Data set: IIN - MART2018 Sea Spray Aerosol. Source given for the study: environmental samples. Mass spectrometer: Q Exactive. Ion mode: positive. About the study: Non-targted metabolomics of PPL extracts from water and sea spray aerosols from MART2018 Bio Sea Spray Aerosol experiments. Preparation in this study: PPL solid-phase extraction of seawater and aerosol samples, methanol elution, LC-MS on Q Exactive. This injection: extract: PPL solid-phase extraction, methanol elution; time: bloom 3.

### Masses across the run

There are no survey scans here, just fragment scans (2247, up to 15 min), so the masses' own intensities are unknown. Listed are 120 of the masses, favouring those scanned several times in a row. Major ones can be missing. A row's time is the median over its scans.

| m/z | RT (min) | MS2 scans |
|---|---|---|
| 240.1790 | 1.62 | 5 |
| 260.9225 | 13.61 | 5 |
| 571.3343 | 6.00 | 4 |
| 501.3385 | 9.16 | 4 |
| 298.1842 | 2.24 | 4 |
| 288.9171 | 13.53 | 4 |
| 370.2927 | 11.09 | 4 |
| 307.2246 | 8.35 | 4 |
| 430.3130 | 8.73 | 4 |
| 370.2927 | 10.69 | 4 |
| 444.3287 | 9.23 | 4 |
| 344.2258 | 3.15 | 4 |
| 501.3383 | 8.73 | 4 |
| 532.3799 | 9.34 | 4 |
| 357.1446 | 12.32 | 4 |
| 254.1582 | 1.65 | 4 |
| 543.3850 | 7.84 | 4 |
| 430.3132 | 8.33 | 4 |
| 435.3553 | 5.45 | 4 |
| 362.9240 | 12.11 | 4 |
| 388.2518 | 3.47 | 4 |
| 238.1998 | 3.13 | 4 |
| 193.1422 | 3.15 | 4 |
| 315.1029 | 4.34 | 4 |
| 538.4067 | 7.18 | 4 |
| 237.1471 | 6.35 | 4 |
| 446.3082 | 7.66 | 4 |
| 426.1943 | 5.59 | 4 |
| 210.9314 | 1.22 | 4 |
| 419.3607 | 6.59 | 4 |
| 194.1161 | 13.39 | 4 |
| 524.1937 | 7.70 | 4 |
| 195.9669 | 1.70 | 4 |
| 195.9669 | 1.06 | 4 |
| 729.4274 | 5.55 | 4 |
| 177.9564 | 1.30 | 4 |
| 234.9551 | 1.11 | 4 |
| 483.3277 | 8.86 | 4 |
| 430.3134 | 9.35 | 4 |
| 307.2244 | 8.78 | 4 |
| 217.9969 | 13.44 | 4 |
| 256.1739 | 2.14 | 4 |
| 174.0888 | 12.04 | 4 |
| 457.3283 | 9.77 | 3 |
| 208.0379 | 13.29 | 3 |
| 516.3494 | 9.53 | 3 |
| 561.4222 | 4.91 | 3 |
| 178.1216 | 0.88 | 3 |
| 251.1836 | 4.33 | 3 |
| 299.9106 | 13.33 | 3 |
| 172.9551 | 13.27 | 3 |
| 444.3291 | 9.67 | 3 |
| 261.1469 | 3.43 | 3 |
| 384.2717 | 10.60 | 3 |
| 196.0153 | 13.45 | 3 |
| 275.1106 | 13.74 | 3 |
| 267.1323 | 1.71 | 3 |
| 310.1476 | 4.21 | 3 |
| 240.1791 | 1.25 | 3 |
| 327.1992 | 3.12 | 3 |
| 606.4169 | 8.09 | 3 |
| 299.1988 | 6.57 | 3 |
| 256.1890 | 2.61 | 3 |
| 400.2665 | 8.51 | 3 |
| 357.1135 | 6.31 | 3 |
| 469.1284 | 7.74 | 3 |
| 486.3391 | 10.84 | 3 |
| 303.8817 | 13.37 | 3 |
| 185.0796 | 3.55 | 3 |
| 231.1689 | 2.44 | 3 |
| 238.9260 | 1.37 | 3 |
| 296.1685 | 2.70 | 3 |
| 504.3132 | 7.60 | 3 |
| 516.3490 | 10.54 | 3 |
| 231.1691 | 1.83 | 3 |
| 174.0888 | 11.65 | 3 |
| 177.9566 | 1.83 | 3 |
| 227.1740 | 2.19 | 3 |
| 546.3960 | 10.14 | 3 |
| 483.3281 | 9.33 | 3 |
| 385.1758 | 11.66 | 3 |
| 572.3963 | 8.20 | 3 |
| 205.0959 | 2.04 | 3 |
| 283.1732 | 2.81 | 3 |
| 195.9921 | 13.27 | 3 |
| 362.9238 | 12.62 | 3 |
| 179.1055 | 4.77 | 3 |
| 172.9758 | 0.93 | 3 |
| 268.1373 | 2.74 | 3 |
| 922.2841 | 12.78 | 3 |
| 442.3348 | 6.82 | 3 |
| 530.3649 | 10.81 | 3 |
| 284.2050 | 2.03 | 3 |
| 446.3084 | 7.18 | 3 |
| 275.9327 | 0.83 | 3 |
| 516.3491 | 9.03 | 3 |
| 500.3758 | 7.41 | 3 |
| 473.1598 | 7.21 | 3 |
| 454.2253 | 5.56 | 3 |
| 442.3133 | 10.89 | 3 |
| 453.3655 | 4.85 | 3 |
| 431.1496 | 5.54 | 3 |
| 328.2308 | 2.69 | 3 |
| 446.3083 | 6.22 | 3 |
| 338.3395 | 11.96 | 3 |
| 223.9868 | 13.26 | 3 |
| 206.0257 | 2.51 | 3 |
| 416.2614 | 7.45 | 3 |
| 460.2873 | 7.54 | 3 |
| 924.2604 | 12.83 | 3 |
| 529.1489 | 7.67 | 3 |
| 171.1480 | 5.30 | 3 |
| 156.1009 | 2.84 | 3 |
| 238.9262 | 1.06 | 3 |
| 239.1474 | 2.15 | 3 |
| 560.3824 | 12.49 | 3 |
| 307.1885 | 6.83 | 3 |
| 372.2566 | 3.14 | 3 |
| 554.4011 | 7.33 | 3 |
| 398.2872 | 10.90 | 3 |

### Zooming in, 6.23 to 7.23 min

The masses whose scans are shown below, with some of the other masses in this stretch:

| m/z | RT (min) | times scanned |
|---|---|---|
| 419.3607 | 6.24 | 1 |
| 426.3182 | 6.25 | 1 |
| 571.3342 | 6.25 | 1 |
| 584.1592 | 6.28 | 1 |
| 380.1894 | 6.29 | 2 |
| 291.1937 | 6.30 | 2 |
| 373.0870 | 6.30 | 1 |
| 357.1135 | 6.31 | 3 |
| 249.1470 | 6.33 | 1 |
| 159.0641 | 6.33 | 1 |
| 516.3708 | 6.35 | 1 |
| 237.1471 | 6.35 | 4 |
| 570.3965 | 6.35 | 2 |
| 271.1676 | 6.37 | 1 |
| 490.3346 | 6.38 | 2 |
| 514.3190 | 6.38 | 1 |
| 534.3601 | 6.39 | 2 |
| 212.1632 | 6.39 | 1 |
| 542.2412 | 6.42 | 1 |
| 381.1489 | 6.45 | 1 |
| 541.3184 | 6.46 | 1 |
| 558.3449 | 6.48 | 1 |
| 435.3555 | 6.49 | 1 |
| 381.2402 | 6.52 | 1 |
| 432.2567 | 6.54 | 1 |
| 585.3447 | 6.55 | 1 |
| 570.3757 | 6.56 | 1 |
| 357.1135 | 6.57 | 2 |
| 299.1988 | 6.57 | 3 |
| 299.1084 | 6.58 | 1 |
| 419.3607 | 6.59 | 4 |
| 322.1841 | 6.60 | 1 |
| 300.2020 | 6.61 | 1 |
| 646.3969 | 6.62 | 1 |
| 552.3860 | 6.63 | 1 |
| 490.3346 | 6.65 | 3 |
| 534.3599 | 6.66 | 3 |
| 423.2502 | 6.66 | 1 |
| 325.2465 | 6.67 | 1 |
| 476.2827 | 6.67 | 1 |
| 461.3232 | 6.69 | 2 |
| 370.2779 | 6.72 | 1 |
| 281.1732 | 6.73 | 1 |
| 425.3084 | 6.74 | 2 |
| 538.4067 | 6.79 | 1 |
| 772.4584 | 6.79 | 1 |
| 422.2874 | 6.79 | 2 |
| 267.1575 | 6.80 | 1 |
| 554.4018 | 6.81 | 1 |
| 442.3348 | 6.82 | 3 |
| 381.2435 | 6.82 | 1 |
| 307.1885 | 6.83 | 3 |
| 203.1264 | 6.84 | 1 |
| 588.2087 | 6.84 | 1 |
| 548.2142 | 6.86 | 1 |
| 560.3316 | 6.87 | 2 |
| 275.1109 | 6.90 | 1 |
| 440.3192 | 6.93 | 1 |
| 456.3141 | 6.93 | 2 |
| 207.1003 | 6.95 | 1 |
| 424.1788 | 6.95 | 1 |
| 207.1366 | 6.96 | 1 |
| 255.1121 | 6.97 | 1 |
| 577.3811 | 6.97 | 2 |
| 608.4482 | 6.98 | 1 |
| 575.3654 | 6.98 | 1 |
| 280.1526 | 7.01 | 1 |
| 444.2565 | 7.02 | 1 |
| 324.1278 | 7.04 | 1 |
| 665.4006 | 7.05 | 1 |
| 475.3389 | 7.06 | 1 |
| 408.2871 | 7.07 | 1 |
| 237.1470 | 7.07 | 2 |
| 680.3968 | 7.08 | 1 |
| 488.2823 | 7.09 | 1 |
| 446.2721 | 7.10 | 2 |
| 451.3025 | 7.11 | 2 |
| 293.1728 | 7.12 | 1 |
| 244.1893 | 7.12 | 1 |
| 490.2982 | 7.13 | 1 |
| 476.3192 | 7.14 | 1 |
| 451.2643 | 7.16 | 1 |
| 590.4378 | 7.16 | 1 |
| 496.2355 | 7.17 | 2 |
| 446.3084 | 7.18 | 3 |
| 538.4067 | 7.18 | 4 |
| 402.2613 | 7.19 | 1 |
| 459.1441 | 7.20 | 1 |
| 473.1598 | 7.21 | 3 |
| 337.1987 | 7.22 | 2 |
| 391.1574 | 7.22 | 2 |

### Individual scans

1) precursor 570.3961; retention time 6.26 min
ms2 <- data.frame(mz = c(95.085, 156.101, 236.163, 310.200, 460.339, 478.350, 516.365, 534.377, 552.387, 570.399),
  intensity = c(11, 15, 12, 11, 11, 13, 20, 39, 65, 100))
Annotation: C31H56NO8+; most likely C31H55NO8 as [M+H]+. No structure assigned.
Peak formulas, by exact mass:
570.399 C31H56NO8+ (precursor)
552.387 C31H54NO7+ (loss of H2O)
534.377 C31H52NO6+ (loss of 2 H2O)
516.365 C31H50NO5+ (loss of 3 H2O)
478.350 C28H48NO5+ (loss of C3H8O3)
460.339 C28H46NO4+
310.200 C17H28NO4+
236.163 C14H22NO2+
156.101 C8H14NO2+
95.085 C7H11+

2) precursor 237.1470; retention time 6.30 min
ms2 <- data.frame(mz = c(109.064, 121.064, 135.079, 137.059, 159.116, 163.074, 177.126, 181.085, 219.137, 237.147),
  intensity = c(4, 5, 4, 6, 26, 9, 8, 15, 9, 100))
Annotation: Composition C14H21O3+; not identified further.
Peak formulas, by exact mass:
237.147 C14H21O3+ (precursor)
219.137 C14H19O2+ (loss of H2O)
181.085 C10H13O3+ (loss of C4H8)
177.126 C12H17O+ (loss of C2H4O2)
163.074 C10H11O2+ (loss of C4H10O)
159.116 C12H15+ (loss of C2H6O3)
137.059 C8H9O2+
135.079 C9H11O+
121.064 C8H9O+
109.064 C7H9O+

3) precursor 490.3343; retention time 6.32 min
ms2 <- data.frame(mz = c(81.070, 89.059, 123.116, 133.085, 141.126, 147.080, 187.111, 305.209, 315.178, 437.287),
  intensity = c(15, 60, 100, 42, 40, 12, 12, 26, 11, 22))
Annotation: C25H48NO8+; most likely C25H44O8 as [M+NH4]+. No structure assigned.
Peak formulas, by exact mass:
437.287 C25H41O6+ (loss of 2 H2O + NH3)
315.178 C16H27O6+
187.111 C13H15O+
147.080 C10H11O+
141.126 C9H17O+
133.085 C6H13O3+
123.116 C9H15+
89.059 C4H9O2+
81.070 C6H9+

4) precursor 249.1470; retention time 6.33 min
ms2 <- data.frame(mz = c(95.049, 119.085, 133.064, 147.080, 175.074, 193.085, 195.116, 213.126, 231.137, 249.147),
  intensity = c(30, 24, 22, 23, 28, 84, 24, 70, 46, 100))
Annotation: C15H21O3+; most likely C15H20O3 as [M+H]+. No structure assigned.
Peak formulas, by exact mass:
249.147 C15H21O3+ (precursor)
231.137 C15H19O2+ (loss of H2O)
213.126 C15H17O+ (loss of 2 H2O)
195.116 C15H15+ (loss of 3 H2O)
193.085 C11H13O3+ (loss of C4H8)
175.074 C11H11O2+ (loss of C4H10O)
147.080 C10H11O+
133.064 C9H9O+
119.085 C9H11+
95.049 C6H7O+

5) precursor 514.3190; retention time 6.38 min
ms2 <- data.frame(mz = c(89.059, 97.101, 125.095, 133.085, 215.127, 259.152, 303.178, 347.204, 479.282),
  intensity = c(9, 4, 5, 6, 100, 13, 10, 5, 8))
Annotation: C23H48NO11+; most likely C23H44O11 as [M+NH4]+. No structure assigned.
Peak formulas, by exact mass:
479.282 C23H43O10+ (loss of H2O + NH3)
259.152 C13H23O5+
215.127 C11H19O4+
133.085 C6H13O3+
125.095 C8H13O+
97.101 C7H13+
89.059 C4H9O2+
Structure candidates for C23H44O11 [M+NH4]+, most likely first:
O=C(O)CCCCCCCC(=O)OCCOCCOCCOCCOCCOCCOCCO (in silico) 0.15
O=C(CCCCCCCC(=O)OCCOCCOCCOCCO)OCCOCCOCCO (in silico) 0.07
something else 0.78

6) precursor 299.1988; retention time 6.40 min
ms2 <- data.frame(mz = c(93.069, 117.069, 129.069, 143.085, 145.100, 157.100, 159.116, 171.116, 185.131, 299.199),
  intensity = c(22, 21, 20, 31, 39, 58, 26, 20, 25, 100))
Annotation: Composition C20H27O2+; not identified further.
Peak formulas, by exact mass:
299.199 C20H27O2+ (precursor)
185.131 C14H17+
171.116 C13H15+
159.116 C12H15+
157.100 C12H13+
145.100 C11H13+
143.085 C11H11+
129.069 C10H9+
117.069 C9H9+
93.069 C7H9+

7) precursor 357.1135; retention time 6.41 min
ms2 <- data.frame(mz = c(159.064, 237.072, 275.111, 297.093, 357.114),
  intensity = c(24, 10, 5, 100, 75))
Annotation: C14H22NaO9+; most likely C14H22O9 as [M+Na]+. No structure assigned.
Peak formulas, by exact mass:
357.114 C14H22NaO9+ (precursor)
297.093 C12H18NaO7+ (loss of C2H4O2)
275.111 C12H19O7+ (loss of C2H3NaO2)
237.072 C10H14NaO5+
159.064 C7H11O4+
Structure candidates for C14H22O9 [M+Na]+, most likely first:
[2-acetyloxy-3-(2,3-diacetyloxypropoxy)propyl] acetate, CC(=O)OCC(COCC(COC(C)=O)OC(C)=O)OC(C)=O 0.43
CC(=O)OCC(COC(C)=O)OCC(COC(C)=O)OC(C)=O 0.13
CC(=O)OCC(COC(C)=O)OC(COC(C)=O)COC(C)=O 0.09
something else 0.35

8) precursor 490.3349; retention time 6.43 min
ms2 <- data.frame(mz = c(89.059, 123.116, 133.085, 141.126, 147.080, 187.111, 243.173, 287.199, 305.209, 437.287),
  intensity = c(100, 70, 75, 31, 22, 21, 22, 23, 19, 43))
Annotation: C25H48NO8+; most likely C25H44O8 as [M+NH4]+. No structure assigned.
Peak formulas, by exact mass:
437.287 C25H41O6+ (loss of 2 H2O + NH3)
243.173 C17H23O+
187.111 C13H15O+
147.080 C10H11O+
141.126 C9H17O+
133.085 C6H13O3+
123.116 C9H15+
89.059 C4H9O2+

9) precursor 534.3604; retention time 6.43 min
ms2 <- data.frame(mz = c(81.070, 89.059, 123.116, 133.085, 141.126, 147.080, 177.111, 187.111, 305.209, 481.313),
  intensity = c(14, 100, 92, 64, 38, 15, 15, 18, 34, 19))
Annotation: C27H52NO9+; most likely C27H48O9 as [M+NH4]+. No structure assigned.
Peak formulas, by exact mass:
481.313 C27H45O7+ (loss of 2 H2O + NH3)
187.111 C13H15O+
177.111 C8H17O4+
147.080 C10H11O+
141.126 C9H17O+
133.085 C6H13O3+
123.116 C9H15+
89.059 C4H9O2+
81.070 C6H9+

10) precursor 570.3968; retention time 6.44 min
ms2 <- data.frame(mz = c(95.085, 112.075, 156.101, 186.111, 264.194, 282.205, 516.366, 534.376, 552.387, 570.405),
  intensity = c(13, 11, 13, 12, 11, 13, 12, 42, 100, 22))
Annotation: C31H56NO8+; most likely C31H55NO8 as [M+H]+. No structure assigned.
Peak formulas, by exact mass:
552.387 C31H54NO7+ (loss of H2O)
534.376 C31H52NO6+ (loss of 2 H2O)
516.366 C31H50NO5+ (loss of 3 H2O)
282.205 C16H28NO3+
264.194 C16H26NO2+
186.111 C9H16NO3+
156.101 C8H14NO2+
112.075 C6H10NO+
95.085 C7H11+

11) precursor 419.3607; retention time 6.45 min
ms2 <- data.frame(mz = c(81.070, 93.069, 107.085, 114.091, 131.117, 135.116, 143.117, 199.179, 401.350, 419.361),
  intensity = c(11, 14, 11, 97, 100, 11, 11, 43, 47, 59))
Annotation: C26H47N2O2+; most likely C26H46N2O2 as [M+H]+. No structure assigned.
Peak formulas, by exact mass:
419.361 C26H47N2O2+ (precursor)
401.350 C26H45N2O+ (loss of H2O)
199.179 C11H23N2O+
143.117 C7H15N2O+
135.116 C10H15+
131.117 C6H15N2O+
114.091 C6H12NO+
107.085 C8H11+
93.069 C7H9+
81.070 C6H9+

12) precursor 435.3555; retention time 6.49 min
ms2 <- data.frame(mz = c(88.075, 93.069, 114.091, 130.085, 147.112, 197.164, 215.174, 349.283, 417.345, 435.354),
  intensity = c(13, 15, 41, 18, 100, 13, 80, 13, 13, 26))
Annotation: C26H47N2O3+; most likely C26H46N2O3 as [M+H]+. No structure assigned. Likely class: Prenol lipids.
Peak formulas, by exact mass:
435.354 C26H47N2O3+ (precursor)
417.345 C26H45N2O2+ (loss of H2O)
349.283 C21H37N2O2+ (loss of C5H10O)
215.174 C11H23N2O2+
197.164 C11H21N2O+
147.112 C6H15N2O2+
130.085 C6H12NO2+
114.091 C6H12NO+
93.069 C7H9+
88.075 C4H10NO+

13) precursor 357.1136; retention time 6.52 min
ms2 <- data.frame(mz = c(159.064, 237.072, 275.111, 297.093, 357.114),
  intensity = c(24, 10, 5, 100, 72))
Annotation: C14H22NaO9+; most likely C14H22O9 as [M+Na]+. No structure assigned.
Peak formulas, by exact mass:
357.114 C14H22NaO9+ (precursor)
297.093 C12H18NaO7+ (loss of C2H4O2)
275.111 C12H19O7+ (loss of C2H3NaO2)
237.072 C10H14NaO5+
159.064 C7H11O4+
Structure candidates for C14H22O9 [M+Na]+, most likely first:
[2-acetyloxy-3-(2,3-diacetyloxypropoxy)propyl] acetate, CC(=O)OCC(COCC(COC(C)=O)OC(C)=O)OC(C)=O 0.43
CC(=O)OCC(COC(C)=O)OCC(COC(C)=O)OC(C)=O 0.13
CC(=O)OCC(COC(C)=O)OC(COC(C)=O)COC(C)=O 0.09
something else 0.35

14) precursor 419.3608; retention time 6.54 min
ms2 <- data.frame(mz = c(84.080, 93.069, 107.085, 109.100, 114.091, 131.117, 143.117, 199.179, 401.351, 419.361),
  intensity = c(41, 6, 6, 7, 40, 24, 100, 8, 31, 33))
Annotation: C26H47N2O2+; most likely C26H46N2O2 as [M+H]+. No structure assigned.
Peak formulas, by exact mass:
419.361 C26H47N2O2+ (precursor)
401.351 C26H45N2O+ (loss of H2O)
199.179 C11H23N2O+
143.117 C7H15N2O+
131.117 C6H15N2O+
114.091 C6H12NO+
109.100 C8H13+
107.085 C8H11+
93.069 C7H9+
84.080 C5H10N+

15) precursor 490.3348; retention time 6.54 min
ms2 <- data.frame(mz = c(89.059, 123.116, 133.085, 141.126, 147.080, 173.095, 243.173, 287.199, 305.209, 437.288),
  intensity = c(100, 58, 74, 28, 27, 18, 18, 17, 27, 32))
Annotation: C25H48NO8+; most likely C25H44O8 as [M+NH4]+. No structure assigned.
Peak formulas, by exact mass:
437.288 C25H41O6+ (loss of 2 H2O + NH3)
243.173 C17H23O+
173.095 C12H13O+
147.080 C10H11O+
141.126 C9H17O+
133.085 C6H13O3+
123.116 C9H15+
89.059 C4H9O2+

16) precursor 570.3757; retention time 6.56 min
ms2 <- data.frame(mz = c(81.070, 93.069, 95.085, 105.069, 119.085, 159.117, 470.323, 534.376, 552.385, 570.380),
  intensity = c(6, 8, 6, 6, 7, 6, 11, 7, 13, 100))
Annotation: Fragments with one fitting formula: 119.085 C9H11+, 105.069 C8H9+, 95.085 C7H11+, 93.069 C7H9+, 81.070 C6H9+. Formula: undetermined. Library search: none.

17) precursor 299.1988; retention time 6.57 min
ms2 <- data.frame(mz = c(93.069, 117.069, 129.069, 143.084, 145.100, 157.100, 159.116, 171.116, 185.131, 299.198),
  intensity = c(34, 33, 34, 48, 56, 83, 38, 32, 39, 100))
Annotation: Composition C20H27O2+; not identified further.
Peak formulas, by exact mass:
299.198 C20H27O2+ (precursor)
185.131 C14H17+
171.116 C13H15+
159.116 C12H15+
157.100 C12H13+
145.100 C11H13+
143.084 C11H11+
129.069 C10H9+
117.069 C9H9+
93.069 C7H9+

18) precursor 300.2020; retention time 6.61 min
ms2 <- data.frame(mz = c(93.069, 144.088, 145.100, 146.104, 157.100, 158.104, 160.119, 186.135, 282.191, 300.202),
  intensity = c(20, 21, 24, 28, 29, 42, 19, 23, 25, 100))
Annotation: Composition C20H27O2+; not identified further. The selected precursor is its M+1 isotope peak.

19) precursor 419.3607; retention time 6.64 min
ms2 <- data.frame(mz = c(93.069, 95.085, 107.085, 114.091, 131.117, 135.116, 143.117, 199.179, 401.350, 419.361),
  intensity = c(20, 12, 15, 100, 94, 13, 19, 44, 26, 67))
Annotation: C26H47N2O2+; most likely C26H46N2O2 as [M+H]+. No structure assigned.
Peak formulas, by exact mass:
419.361 C26H47N2O2+ (precursor)
401.350 C26H45N2O+ (loss of H2O)
199.179 C11H23N2O+
143.117 C7H15N2O+
135.116 C10H15+
131.117 C6H15N2O+
114.091 C6H12NO+
107.085 C8H11+
95.085 C7H11+
93.069 C7H9+

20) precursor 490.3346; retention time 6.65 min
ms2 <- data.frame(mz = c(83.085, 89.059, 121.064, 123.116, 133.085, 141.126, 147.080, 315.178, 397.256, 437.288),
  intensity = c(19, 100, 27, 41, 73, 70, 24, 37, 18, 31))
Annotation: C25H48NO8+; most likely C25H44O8 as [M+NH4]+. No structure assigned.
Peak formulas, by exact mass:
437.288 C25H41O6+ (loss of 2 H2O + NH3)
397.256 C22H37O6+
315.178 C16H27O6+
147.080 C10H11O+
141.126 C9H17O+
133.085 C6H13O3+
123.116 C9H15+
121.064 C8H9O+
89.059 C4H9O2+
83.085 C6H11+

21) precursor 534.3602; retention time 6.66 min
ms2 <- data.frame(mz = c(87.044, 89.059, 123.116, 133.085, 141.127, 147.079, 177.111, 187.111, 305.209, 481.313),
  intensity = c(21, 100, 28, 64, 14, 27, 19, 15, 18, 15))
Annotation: C27H52NO9+; most likely C27H48O9 as [M+NH4]+. No structure assigned.
Peak formulas, by exact mass:
481.313 C27H45O7+ (loss of 2 H2O + NH3)
187.111 C13H15O+
177.111 C8H17O4+
147.079 C10H11O+
141.127 C9H17O+
133.085 C6H13O3+
123.116 C9H15+
89.059 C4H9O2+
87.044 C4H7O2+

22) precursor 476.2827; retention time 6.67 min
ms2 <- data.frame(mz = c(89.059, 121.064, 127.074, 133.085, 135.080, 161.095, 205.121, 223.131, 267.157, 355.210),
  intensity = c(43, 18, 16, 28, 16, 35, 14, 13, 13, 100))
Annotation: C23H42NO9+; most likely C23H38O9 as [M+NH4]+. No structure assigned.
Peak formulas, by exact mass:
355.210 C19H31O6+
267.157 C15H23O4+
223.131 C13H19O3+
205.121 C13H17O2+
161.095 C11H13O+
135.080 C9H11O+
133.085 C6H13O3+
127.074 C7H11O2+
121.064 C8H9O+
89.059 C4H9O2+

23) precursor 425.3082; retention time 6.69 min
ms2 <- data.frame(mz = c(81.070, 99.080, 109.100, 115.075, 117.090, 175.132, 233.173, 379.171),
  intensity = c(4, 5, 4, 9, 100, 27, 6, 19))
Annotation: Likely PPG (7), CC(O)COC(C)COC(C)COC(C)COC(C)COC(C)COC(C)CO or a close isomer (C21H44O8, [M+H]+). Likely class: Organooxygen compounds.
Peak formulas, by exact mass:
233.173 C12H25O4+
175.132 C9H19O3+
117.090 C6H13O2+
115.075 C6H11O2+
109.100 C8H13+
99.080 C6H11O+
81.070 C6H9+
Structure candidates for C21H44O8 [M+H]+, most likely first:
PPG (7), CC(O)COC(C)COC(C)COC(C)COC(C)COC(C)COC(C)CO 0.30
CC(O)COCC(C)OCC(C)OCC(C)OCC(C)OCC(C)OCC(C)O 0.05
OCCCOCCCOCCCOCCCOCCCOCCCOCCCO 0.04
something else 0.61

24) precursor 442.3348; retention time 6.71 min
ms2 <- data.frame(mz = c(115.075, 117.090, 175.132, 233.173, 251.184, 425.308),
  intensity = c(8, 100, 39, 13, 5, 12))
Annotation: Elutes with scan 23, and together they fit one molecule, C21H44O8, as [M+H]+ there and [M+NH4]+ here. Likely PPG (7), CC(O)COC(C)COC(C)COC(C)COC(C)COC(C)COC(C)CO (C21H44O8, [M+NH4]+). Likely class: Organooxygen compounds.
Peak formulas, by exact mass:
425.308 C21H45O8+ (loss of NH3)
251.184 C12H27O5+
233.173 C12H25O4+
175.132 C9H19O3+
117.090 C6H13O2+
115.075 C6H11O2+
Structure candidates for C21H44O8 [M+NH4]+, most likely first:
PPG (7), CC(O)COC(C)COC(C)COC(C)COC(C)COC(C)COC(C)CO 0.76
CC(O)COCC(C)OCC(C)OCC(C)OCC(C)OCC(C)OCC(C)O 0.04
something else 0.20

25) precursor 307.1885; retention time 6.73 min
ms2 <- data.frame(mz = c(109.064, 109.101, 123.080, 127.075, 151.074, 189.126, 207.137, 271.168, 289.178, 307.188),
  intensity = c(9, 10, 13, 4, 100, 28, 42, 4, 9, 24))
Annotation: Composition C18H27O4+; not identified further.
Peak formulas, by exact mass:
307.188 C18H27O4+ (precursor)
289.178 C18H25O3+ (loss of H2O)
271.168 C18H23O2+ (loss of 2 H2O)
207.137 C13H19O2+
189.126 C13H17O+
151.074 C9H11O2+
127.075 C7H11O2+
123.080 C8H11O+
109.101 C8H13+
109.064 C7H9O+

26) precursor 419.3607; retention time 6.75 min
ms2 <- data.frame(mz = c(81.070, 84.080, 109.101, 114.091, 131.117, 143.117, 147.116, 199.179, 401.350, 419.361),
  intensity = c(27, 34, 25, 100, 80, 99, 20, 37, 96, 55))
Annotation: C26H47N2O2+; most likely C26H46N2O2 as [M+H]+. No structure assigned.
Peak formulas, by exact mass:
419.361 C26H47N2O2+ (precursor)
401.350 C26H45N2O+ (loss of H2O)
199.179 C11H23N2O+
147.116 C11H15+
143.117 C7H15N2O+
131.117 C6H15N2O+
114.091 C6H12NO+
109.101 C8H13+
84.080 C5H10N+
81.070 C6H9+

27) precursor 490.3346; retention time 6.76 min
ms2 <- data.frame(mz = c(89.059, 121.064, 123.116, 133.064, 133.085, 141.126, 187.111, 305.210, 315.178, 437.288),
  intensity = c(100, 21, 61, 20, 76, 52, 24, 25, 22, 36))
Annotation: C25H48NO8+; most likely C25H44O8 as [M+NH4]+. No structure assigned.
Peak formulas, by exact mass:
437.288 C25H41O6+ (loss of 2 H2O + NH3)
315.178 C16H27O6+
187.111 C13H15O+
141.126 C9H17O+
133.085 C6H13O3+
133.064 C9H9O+
123.116 C9H15+
121.064 C8H9O+
89.059 C4H9O2+

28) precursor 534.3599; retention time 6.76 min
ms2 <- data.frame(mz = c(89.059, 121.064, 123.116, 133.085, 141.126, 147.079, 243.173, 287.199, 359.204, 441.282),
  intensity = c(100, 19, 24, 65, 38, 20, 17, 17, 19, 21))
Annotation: C27H52NO9+; most likely C27H48O9 as [M+NH4]+. No structure assigned.
Peak formulas, by exact mass:
441.282 C24H41O7+
359.204 C18H31O7+
287.199 C19H27O2+
243.173 C17H23O+
147.079 C10H11O+
141.126 C9H17O+
133.085 C6H13O3+
123.116 C9H15+
121.064 C8H9O+
89.059 C4H9O2+

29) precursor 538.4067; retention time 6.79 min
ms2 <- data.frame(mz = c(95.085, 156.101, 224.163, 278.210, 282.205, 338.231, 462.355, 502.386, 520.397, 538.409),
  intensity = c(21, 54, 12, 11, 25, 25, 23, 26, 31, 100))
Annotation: C31H56NO6+; most likely C31H55NO6 as [M+H]+. No structure assigned.
Peak formulas, by exact mass:
538.409 C31H56NO6+ (precursor)
520.397 C31H54NO5+ (loss of H2O)
502.386 C31H52NO4+ (loss of 2 H2O)
462.355 C28H48NO4+ (loss of C3H8O2)
338.231 C19H32NO4+
282.205 C16H28NO3+
278.210 C17H28NO2+
224.163 C13H22NO2+
156.101 C8H14NO2+
95.085 C7H11+

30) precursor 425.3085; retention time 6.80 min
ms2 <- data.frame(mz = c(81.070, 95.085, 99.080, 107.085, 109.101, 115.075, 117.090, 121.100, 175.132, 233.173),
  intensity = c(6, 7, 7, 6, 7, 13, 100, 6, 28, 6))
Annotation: Composition C21H45O8+; not identified further. Likely class: Organooxygen compounds.
Peak formulas, by exact mass:
233.173 C12H25O4+
175.132 C9H19O3+
121.100 C9H13+
117.090 C6H13O2+
115.075 C6H11O2+
109.101 C8H13+
107.085 C8H11+
99.080 C6H11O+
95.085 C7H11+
81.070 C6H9+

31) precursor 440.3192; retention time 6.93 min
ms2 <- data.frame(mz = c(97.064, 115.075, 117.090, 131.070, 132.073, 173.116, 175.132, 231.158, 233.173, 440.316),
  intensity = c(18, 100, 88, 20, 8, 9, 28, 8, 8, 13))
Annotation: C21H46NO8+; most likely C21H42O8 as [M+NH4]+. No structure assigned.
Peak formulas, by exact mass:
440.316 C21H46NO8+ (precursor)
233.173 C12H25O4+
231.158 C12H23O4+
175.132 C9H19O3+
173.116 C9H17O3+
131.070 C6H11O3+
117.090 C6H13O2+
115.075 C6H11O2+
97.064 C6H9O+

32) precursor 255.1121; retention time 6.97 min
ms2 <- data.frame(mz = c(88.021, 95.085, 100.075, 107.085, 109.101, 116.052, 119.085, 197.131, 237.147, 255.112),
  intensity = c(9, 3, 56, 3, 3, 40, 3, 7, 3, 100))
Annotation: Fragments with one fitting formula: 119.085 C9H11+, 109.101 C8H13+, 107.085 C8H11+, 100.075 C5H10NO+, 95.085 C7H11+. Formula: undetermined. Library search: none.

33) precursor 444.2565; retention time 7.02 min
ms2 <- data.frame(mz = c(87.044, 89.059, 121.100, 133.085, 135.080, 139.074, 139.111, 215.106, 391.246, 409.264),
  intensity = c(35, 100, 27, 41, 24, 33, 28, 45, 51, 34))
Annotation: Ion formula probably C22H38NO8+.
Peak formulas, by exact mass:
215.106 C14H15O2+
139.111 C9H15O+
139.074 C8H11O2+
135.080 C9H11O+
133.085 C6H13O3+
121.100 C9H13+
89.059 C4H9O2+
87.044 C4H7O2+

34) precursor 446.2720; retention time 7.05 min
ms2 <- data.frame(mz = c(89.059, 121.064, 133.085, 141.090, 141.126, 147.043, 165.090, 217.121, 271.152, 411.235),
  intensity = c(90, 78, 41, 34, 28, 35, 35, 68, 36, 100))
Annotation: C22H40NO8+; most likely C22H36O8 as [M+NH4]+. No structure assigned.
Peak formulas, by exact mass:
411.235 C22H35O7+ (loss of H2O + NH3)
271.152 C14H23O5+
217.121 C14H17O2+
165.090 C10H13O2+
147.043 C9H7O2+
141.126 C9H17O+
141.090 C8H13O2+
133.085 C6H13O3+
121.064 C8H9O+
89.059 C4H9O2+

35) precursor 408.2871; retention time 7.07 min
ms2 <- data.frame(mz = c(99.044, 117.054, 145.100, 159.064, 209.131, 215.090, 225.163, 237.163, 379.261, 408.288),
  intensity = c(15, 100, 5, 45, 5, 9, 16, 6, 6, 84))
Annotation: Fragments with one fitting formula: 159.064 C7H11O4+, 117.054 C5H9O3+, 99.044 C5H7O2+. Formula: undetermined. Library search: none.

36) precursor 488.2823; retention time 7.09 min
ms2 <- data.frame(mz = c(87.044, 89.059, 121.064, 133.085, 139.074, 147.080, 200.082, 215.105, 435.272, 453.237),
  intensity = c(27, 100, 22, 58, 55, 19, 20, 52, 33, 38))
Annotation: Fragments with one fitting formula: 139.074 C8H11O2+, 133.085 C6H13O3+, 121.064 C8H9O+, 89.059 C4H9O2+, 87.044 C4H7O2+. Candidate ion formulas, none certain: C24H42NO9+, score 0.47. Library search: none.

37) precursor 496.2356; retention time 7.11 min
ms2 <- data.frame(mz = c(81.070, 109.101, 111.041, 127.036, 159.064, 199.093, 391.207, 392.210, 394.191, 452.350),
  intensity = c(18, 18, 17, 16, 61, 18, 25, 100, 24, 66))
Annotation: Composition C21H38NO12+; not identified further. This scan alone may not settle the call.

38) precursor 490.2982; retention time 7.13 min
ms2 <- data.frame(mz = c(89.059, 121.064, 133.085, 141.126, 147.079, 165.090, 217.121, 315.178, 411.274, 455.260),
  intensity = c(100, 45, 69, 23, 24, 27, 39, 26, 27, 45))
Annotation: C24H44NO9+; most likely C24H40O9 as [M+NH4]+. No structure assigned.
Peak formulas, by exact mass:
455.260 C24H39O8+ (loss of H2O + NH3)
315.178 C16H27O6+
217.121 C14H17O2+
165.090 C10H13O2+
147.079 C10H11O+
141.126 C9H17O+
133.085 C6H13O3+
121.064 C8H9O+
89.059 C4H9O2+

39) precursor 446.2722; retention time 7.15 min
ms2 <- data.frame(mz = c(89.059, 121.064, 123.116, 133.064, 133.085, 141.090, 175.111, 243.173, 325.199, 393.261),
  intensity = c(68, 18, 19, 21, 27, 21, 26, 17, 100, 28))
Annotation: C22H40NO8+; most likely C22H36O8 as [M+NH4]+. No structure assigned.
Peak formulas, by exact mass:
325.199 C18H29O5+
243.173 C17H23O+
175.111 C12H15O+
141.090 C8H13O2+
133.085 C6H13O3+
133.064 C9H9O+
123.116 C9H15+
121.064 C8H9O+
89.059 C4H9O2+

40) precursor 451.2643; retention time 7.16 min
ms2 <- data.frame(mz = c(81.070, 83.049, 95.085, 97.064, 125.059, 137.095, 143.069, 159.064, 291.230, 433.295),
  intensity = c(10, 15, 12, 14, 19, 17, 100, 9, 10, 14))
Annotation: Fragments with one fitting formula: 159.064 C7H11O4+, 143.069 C7H11O3+, 137.095 C9H13O+, 125.059 C7H9O2+, 97.064 C6H9O+, 95.085 C7H11+, 83.049 C5H7O+, 81.070 C6H9+. Formula: undetermined. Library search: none.

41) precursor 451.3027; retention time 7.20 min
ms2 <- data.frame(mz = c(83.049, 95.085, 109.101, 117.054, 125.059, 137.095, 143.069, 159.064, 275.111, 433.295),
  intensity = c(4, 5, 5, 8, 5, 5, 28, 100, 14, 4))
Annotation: Composition C26H43O6+; not identified further. This scan alone may not settle the call.
Peak formulas, by exact mass:
159.064 C7H11O4+
143.069 C7H11O3+
137.095 C9H13O+
125.059 C7H9O2+
117.054 C5H9O3+
109.101 C8H13+
95.085 C7H11+
83.049 C5H7O+

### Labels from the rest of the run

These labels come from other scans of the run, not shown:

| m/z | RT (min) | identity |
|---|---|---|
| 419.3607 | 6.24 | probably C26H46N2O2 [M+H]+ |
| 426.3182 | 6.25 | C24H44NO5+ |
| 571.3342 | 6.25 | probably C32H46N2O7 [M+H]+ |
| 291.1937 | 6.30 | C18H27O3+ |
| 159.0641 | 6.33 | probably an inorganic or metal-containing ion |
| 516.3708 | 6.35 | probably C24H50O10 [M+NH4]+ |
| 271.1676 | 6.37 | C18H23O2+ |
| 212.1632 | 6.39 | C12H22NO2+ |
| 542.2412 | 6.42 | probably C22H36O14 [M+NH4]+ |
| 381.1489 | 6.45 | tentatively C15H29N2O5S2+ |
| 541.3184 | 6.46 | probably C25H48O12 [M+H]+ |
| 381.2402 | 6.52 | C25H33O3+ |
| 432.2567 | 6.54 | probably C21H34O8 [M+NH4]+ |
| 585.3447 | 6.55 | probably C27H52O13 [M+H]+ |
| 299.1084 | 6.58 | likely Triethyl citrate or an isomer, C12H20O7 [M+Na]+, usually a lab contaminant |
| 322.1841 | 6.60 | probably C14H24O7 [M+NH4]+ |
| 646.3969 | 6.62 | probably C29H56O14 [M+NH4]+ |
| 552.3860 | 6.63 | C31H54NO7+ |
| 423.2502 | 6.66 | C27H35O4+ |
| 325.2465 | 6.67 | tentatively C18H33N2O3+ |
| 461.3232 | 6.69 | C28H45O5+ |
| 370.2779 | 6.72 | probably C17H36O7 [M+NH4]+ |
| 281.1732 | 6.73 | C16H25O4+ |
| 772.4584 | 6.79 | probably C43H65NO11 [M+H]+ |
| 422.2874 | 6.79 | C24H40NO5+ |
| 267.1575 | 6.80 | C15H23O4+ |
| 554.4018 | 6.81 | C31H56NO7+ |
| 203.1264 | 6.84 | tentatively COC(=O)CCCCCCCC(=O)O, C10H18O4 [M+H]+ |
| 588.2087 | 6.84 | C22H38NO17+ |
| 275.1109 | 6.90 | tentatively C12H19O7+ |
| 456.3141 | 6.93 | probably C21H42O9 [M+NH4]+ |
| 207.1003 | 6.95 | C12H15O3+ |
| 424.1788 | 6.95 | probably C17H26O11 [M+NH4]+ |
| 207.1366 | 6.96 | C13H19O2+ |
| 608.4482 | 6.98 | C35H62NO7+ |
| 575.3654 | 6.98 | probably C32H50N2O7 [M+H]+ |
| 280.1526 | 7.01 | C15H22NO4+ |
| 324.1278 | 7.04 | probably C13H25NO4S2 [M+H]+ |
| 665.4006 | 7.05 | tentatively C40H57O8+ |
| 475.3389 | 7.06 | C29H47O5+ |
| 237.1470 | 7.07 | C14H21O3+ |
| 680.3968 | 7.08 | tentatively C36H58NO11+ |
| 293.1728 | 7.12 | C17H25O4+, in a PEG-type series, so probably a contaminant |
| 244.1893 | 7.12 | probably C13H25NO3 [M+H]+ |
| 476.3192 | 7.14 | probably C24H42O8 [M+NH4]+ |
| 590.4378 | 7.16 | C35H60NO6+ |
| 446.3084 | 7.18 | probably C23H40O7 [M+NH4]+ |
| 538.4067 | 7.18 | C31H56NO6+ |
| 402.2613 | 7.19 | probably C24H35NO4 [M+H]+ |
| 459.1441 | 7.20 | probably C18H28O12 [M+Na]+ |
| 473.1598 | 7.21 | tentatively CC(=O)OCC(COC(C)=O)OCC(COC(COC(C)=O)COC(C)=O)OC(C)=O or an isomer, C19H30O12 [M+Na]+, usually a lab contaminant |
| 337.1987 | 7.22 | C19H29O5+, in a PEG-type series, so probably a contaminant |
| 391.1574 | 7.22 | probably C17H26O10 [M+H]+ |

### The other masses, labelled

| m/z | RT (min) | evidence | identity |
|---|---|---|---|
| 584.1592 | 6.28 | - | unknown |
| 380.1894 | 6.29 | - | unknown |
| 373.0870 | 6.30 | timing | probably [M+K]+ of the molecule that gives 357.1135 (C14H22O9) |
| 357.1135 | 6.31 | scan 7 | probably C14H22O9 [M+Na]+ |
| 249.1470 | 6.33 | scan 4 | probably C15H20O3 [M+H]+ |
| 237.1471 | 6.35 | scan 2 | C14H21O3+ |
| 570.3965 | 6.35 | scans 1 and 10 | probably C31H55NO8 [M+H]+ |
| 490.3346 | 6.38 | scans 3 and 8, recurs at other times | probably C25H44O8 [M+NH4]+ (perhaps background, or a peak's tail) |
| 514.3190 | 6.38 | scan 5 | probably C23H44O11 [M+NH4]+ |
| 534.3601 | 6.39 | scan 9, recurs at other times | probably C27H48O9 [M+NH4]+ (perhaps background, or a peak's tail) |
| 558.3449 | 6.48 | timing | probably [M+NH4]+ of the molecule that gives 541.3184 (C25H48O12) |
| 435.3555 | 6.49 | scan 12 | probably C26H46N2O3 [M+H]+ |
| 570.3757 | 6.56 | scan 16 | unknown |
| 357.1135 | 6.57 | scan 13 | probably C14H22O9 [M+Na]+ |
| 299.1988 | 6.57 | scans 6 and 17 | C20H27O2+ |
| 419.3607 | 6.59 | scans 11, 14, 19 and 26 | probably C26H46N2O2 [M+H]+ |
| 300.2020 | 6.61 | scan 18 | perhaps an isotope peak of C20H27O2+ |
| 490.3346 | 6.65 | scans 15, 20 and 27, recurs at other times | probably C25H44O8 [M+NH4]+ (perhaps background, or a peak's tail) |
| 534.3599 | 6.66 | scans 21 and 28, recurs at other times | probably C27H48O9 [M+NH4]+ (perhaps background, or a peak's tail) |
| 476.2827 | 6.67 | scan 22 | probably C23H38O9 [M+NH4]+ |
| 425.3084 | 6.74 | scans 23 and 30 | likely PPG (7) or an isomer, C21H44O8 [M+H]+, usually a lab contaminant |
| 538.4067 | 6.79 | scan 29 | probably C31H55NO6 [M+H]+ |
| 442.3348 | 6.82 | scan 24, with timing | probably [M+NH4]+ of the molecule that gives 425.3084 (likely PPG (7) or an isomer), usually a lab contaminant |
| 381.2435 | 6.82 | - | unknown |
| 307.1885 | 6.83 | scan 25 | C18H27O4+ |
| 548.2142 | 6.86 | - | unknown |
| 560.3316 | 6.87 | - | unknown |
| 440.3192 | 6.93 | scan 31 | probably C21H42O8 [M+NH4]+ |
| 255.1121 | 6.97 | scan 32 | unknown |
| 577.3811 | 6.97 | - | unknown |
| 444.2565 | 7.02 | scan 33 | tentatively C22H38NO8+ |
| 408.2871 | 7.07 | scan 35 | unknown |
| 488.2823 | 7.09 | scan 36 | unknown |
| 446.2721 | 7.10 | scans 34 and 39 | probably C22H36O8 [M+NH4]+ |
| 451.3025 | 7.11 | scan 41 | probably C26H43O6+ |
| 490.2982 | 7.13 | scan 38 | probably C24H40O9 [M+NH4]+ |
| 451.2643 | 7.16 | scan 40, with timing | probably [M+Na]+ of the molecule that gives 446.3084 (C23H40O7) |
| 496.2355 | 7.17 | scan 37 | probably C21H38NO12+ |

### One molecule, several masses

- At 6.31 min, 2 masses probably come from one molecule, C14H22O9: 357.1135 [M+Na]+ and 373.0870 [M+K]+.
- At 6.46 min, 2 masses probably come from one molecule, C25H48O12: 541.3184 [M+H]+ and 558.3449 [M+NH4]+.
- At 6.74 min, 2 masses probably come from one molecule, likely PPG (7) or an isomer (C21H44O8), usually a lab contaminant: 425.3084 [M+H]+ and 442.3348 [M+NH4]+.
- At 7.18 min, 2 masses probably come from one molecule, C23H40O7: 446.3084 [M+NH4]+ and 451.2643 [M+Na]+.